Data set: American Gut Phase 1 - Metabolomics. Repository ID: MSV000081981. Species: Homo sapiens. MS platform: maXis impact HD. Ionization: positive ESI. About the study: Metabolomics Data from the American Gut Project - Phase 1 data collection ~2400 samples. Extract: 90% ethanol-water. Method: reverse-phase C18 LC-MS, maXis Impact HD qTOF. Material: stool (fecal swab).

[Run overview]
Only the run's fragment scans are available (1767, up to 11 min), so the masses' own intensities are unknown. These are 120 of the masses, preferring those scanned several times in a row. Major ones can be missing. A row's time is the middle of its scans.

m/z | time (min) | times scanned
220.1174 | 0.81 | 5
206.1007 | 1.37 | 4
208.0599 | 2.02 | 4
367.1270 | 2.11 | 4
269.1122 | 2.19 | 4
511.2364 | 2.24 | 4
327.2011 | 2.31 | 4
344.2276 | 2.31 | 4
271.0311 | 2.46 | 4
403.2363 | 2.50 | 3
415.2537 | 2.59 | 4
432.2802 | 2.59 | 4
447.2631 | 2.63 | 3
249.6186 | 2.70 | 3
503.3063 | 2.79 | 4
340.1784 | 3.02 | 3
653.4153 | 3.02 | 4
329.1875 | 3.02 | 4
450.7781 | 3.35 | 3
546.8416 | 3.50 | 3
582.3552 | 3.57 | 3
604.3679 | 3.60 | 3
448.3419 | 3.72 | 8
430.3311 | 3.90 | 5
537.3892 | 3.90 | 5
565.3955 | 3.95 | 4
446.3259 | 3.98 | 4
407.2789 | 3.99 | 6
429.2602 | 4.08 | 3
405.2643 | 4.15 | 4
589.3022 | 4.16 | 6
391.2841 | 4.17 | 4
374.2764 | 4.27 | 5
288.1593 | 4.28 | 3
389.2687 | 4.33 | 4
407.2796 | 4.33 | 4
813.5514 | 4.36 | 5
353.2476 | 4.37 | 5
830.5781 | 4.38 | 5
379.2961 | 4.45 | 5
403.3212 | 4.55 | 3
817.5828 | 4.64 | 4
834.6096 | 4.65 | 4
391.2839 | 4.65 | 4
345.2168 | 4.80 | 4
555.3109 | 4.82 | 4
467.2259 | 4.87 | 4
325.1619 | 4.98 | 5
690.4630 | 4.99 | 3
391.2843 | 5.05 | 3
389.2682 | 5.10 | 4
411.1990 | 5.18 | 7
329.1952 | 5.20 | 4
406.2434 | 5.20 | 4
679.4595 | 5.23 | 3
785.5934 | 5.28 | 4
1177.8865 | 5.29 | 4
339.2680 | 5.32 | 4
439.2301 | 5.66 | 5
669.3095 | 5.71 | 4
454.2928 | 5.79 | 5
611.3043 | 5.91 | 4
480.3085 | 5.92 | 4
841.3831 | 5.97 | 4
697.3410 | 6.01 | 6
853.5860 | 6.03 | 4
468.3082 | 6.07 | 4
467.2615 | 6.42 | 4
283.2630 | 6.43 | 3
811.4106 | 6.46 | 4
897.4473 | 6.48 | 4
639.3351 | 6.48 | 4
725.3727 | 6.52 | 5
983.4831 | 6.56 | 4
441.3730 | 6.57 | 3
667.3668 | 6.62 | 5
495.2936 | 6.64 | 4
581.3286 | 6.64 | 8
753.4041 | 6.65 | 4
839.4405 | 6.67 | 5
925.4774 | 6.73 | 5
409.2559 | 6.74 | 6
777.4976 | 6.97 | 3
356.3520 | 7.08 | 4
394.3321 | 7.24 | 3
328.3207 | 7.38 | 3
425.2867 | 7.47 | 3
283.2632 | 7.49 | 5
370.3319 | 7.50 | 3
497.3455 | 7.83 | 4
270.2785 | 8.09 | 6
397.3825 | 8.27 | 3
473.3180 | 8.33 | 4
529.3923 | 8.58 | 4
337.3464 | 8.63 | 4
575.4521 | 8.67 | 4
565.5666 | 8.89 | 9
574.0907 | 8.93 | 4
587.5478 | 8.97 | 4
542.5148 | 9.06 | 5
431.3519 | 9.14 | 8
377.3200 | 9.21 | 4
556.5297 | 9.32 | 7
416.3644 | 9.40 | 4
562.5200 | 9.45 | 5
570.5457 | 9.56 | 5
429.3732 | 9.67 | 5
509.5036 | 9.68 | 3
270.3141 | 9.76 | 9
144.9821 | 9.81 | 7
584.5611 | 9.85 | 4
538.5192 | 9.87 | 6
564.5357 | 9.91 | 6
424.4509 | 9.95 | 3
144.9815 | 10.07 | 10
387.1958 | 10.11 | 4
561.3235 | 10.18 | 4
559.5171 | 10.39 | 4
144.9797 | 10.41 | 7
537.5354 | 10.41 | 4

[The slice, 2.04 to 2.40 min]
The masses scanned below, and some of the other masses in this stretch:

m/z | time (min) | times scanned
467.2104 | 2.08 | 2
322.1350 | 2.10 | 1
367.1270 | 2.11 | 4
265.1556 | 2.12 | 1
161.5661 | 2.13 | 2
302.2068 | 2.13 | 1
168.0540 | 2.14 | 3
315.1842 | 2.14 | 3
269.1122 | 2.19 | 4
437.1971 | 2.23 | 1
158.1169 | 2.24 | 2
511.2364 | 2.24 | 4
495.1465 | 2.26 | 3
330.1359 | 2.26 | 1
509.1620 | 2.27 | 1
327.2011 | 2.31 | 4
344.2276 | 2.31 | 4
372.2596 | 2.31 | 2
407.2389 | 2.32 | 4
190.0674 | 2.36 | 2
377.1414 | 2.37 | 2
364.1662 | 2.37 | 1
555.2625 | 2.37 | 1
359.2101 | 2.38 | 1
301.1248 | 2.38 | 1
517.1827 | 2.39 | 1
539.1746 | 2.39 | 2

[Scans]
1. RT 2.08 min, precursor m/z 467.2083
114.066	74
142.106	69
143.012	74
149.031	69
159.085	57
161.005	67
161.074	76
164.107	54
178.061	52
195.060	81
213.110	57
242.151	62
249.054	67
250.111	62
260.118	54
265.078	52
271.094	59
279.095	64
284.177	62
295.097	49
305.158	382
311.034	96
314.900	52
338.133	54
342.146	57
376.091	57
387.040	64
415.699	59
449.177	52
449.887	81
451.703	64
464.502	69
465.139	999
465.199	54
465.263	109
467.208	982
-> By mass alone: 164.107 C10H14NO+, 114.066 C4H8N3O+. Formula: undetermined. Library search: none.

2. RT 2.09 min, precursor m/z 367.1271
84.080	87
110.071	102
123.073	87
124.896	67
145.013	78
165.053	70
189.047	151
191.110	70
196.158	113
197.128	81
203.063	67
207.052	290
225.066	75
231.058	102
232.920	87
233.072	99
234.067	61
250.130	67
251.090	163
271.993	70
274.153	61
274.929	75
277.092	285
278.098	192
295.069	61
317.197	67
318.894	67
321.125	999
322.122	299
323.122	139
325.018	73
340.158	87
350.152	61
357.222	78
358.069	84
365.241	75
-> Best ion formula, uncertain: C20H19N2O5+. This scan alone may not settle the call.

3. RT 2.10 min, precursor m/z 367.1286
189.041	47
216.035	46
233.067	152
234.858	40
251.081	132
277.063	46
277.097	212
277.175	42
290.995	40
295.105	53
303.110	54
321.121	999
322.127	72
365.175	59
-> Best ion formula, uncertain: C20H19N2O5+. This scan alone may not settle the call.
Peaks: 321.121 C19H17N2O3+ (CH2O2 lost); 277.097 C17H13N2O2+ (C3H6O3 lost); 251.081 C15H11N2O2+; 233.067 C12H11NO4+•

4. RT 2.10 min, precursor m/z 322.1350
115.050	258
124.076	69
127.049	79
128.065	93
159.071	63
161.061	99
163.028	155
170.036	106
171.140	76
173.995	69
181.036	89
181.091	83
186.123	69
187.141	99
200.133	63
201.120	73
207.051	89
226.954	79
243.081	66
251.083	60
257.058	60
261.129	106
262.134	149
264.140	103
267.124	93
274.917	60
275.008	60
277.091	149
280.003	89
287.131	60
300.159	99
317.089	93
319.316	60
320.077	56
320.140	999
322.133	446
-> By mass alone: 115.050 C4H7N2O2+. Formula: undetermined. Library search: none.

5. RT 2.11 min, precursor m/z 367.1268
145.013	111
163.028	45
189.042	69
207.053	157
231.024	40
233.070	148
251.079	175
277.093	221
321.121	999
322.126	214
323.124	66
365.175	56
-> Best ion formula, uncertain: C20H19N2O5+. This scan alone may not settle the call.

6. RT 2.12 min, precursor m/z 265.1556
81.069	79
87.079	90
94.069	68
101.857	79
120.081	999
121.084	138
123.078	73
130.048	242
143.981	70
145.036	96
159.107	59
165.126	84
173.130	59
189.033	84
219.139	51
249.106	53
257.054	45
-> C14H21N2O3+; most likely C14H20N2O3 as [M+H]+. No structure assigned. This scan alone may not settle the call.
Peaks: 165.126 C11H17O+; 120.081 C8H10N+; 81.069 C6H9+
Chance of each structure for C14H20N2O3 [M+H]+: Phenylalanylvaline, CC(C)C(NC(=O)C(N)Cc1ccccc1)C(=O)O (0.13); not listed (0.87)

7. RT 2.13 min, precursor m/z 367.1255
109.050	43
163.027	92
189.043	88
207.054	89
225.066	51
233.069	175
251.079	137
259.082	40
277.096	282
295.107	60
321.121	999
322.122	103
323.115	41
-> C18H18F3N2O3+; most likely C18H17F3N2O3 as [M+H]+. No structure assigned. This scan alone may not settle the call.
Peaks: 321.121 C17H16F3N2O+ (CH2O2 lost); 251.079 C13H10F3N2+
Chance of each structure for C18H17F3N2O3 [M+H]+: Ridogrel, O=C(O)CCCCON=C(c1cccnc1)c1cccc(C(F)(F)F)c1 (0.25); not listed (0.75)

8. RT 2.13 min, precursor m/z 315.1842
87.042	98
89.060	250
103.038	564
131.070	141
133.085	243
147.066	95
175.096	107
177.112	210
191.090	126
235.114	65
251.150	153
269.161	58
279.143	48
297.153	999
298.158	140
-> Probably not a sample metabolite as such: magnesium adduct ion, MgC15H31O3S+.

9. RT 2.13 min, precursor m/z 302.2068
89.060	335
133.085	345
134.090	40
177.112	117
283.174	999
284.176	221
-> Probably not a sample metabolite as such: magnesium adduct ion, MgC16H31O2Na+.

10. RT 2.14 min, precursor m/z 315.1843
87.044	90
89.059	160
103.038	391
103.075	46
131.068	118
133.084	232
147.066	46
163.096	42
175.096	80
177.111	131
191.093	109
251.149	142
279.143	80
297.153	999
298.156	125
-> Probably not a sample metabolite as such: magnesium adduct ion, MgC15H31O3S+.

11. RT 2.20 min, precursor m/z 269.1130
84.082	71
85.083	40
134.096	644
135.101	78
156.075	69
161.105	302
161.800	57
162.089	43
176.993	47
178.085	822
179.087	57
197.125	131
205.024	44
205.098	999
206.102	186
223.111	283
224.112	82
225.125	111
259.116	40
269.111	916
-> Losses from the precursor: CH2O2 + H2O to 205.098. By mass alone: 134.096 C9H12N+. Formula: undetermined. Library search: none.

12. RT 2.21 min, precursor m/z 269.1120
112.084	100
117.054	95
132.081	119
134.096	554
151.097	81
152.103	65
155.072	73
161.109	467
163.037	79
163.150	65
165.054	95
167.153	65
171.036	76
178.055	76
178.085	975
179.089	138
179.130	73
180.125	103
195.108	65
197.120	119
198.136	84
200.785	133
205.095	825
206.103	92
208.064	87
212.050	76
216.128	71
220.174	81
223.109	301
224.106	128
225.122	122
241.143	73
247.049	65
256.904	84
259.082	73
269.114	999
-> C12H17N2O5+; most likely C12H16N2O5 as [M+H]+. No structure assigned. This scan alone may not settle the call.
Peaks: 269.114 C12H17N2O5+ precursor; 180.125 C10H16N2O+•; 178.085 C10H12NO2+ (C2H5NO3 lost); 165.054 C9H9O3+; 134.096 C9H12N+; 132.081 C9H10N+; 117.054 C5H9O3+
Chance of each structure for C12H16N2O5 [M+H]+: NC(CCCCn1c(C=O)ccc1C(=O)O)C(=O)O (in silico) (0.15); not listed (0.85)

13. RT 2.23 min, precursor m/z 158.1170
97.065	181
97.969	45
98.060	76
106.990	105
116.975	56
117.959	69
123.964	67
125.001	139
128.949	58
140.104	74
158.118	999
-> C8H16NO2+; most likely C8H15NO2 as [M+H]+. No structure assigned.

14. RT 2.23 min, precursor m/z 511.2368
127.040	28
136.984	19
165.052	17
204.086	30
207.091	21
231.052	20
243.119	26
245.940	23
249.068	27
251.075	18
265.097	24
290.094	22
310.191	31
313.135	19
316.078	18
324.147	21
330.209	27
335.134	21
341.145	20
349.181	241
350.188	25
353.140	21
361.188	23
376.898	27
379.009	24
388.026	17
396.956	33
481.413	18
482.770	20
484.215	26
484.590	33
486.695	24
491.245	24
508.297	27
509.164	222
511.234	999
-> Best ion formula, uncertain: C20H40NaO13+. Another ion of the same compound would help confirm this.

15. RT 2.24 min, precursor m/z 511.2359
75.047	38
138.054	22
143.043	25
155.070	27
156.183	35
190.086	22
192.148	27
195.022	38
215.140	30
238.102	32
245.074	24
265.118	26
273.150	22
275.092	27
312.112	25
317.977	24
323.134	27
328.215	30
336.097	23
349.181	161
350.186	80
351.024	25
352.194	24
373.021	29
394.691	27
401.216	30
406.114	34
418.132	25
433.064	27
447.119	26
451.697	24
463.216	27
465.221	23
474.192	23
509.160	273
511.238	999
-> Best ion formula, uncertain: C20H40NaO13+. Another ion of the same compound would help confirm this.

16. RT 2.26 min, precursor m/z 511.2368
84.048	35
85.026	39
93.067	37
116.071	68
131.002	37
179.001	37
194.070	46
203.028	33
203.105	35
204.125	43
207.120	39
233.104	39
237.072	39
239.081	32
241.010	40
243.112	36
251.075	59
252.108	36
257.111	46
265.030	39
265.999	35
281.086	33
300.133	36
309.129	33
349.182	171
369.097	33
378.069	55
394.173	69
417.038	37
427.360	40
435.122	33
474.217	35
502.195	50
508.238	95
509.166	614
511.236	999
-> Best ion formula, uncertain: C20H40NaO13+. Another ion of the same compound would help confirm this.

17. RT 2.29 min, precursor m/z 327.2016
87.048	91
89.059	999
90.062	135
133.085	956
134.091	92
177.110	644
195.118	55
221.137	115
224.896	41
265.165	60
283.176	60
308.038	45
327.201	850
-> heptaethylene glycol, OCCOCCOCCOCCOCCOCCOCCO; C14H30O8, [M+H]+. No standard was run. This scan alone may not settle the call.
Peaks: 327.201 C14H31O8+ precursor; 283.176 C12H27O7+ (C2H4O lost); 221.137 C10H21O5+; 133.085 C6H13O3+; 89.059 C4H9O2+
Chance of each structure for C14H30O8 [M+H]+: heptaethylene glycol, OCCOCCOCCOCCOCCOCCOCCO (0.93); not listed (0.07)

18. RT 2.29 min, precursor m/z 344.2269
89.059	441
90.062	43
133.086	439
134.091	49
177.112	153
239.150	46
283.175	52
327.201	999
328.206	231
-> Comes out with scan 17, and together they fit one molecule, C14H30O8, as [M+H]+ there and [M+NH4]+ here. heptaethylene glycol, OCCOCCOCCOCCOCCOCCOCCO; C14H30O8, [M+NH4]+. No standard was run. Likely class: Organooxygen compounds.
Peaks: 327.201 C14H31O8+ (NH3 lost); 283.175 C12H27O7+ (C2H7NO lost); 177.112 C8H17O4+; 133.086 C6H13O3+; 89.059 C4H9O2+
Chance of each structure for C14H30O8 [M+NH4]+: heptaethylene glycol, OCCOCCOCCOCCOCCOCCOCCO (0.97); not listed (0.03)

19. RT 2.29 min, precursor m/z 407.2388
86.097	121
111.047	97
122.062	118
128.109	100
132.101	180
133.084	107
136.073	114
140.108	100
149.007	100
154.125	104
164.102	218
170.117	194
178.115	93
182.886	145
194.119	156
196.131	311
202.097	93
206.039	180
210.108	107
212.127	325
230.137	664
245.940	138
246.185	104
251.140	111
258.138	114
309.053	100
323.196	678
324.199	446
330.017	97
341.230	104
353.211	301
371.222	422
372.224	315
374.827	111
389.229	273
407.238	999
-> Best ion formula, uncertain: C18H35N2O8+.

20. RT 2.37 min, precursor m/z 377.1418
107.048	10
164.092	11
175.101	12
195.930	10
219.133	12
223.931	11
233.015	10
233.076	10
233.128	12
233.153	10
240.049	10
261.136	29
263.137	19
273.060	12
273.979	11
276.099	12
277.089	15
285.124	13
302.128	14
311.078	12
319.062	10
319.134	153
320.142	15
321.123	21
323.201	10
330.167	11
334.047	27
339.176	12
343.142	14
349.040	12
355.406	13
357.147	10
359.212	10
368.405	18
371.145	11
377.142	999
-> Best ion formula, uncertain: C14H26NaO10+. This scan alone may not settle the call.

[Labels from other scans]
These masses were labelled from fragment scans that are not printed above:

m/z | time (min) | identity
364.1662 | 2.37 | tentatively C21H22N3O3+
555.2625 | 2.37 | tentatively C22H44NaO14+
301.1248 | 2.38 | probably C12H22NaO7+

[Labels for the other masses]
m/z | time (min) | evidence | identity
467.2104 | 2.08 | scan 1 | unknown
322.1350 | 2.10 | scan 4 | unknown
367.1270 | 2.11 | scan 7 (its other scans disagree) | probably C18H17F3N2O3 [M+H]+
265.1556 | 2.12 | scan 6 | probably C14H20N2O3 [M+H]+
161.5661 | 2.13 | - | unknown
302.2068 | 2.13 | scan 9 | probably a magnesium adduct ion
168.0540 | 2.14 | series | likely an ethoxylated polymer, in a series 44.026 Da apart in neutral mass
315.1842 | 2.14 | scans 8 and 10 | probably a magnesium adduct ion, in a PEG-type series, so probably a contaminant
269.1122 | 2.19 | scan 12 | probably C12H16N2O5 [M+H]+
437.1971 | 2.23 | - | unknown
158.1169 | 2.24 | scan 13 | probably C8H15NO2 [M+H]+
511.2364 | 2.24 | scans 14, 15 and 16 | tentatively C20H40NaO13+
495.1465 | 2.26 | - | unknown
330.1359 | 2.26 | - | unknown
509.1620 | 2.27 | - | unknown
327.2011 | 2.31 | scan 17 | likely heptaethylene glycol, C14H30O8 [M+H]+, usually a lab contaminant
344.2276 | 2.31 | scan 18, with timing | probably [M+NH4]+ of the molecule that gives 327.2011 (likely heptaethylene glycol), usually a lab contaminant
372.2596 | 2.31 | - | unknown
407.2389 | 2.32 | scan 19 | tentatively C18H35N2O8+
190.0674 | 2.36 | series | likely an ethoxylated polymer, in a series 44.026 Da apart in neutral mass
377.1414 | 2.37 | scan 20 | tentatively C14H26NaO10+
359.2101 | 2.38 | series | likely an ethoxylated polymer, in a series 44.026 Da apart in neutral mass
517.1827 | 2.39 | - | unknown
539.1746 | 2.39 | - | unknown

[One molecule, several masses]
- At 2.31 min, 2 masses probably come from one molecule, likely heptaethylene glycol (C14H30O8), usually a lab contaminant: 327.2011 [M+H]+ and 344.2276 [M+NH4]+.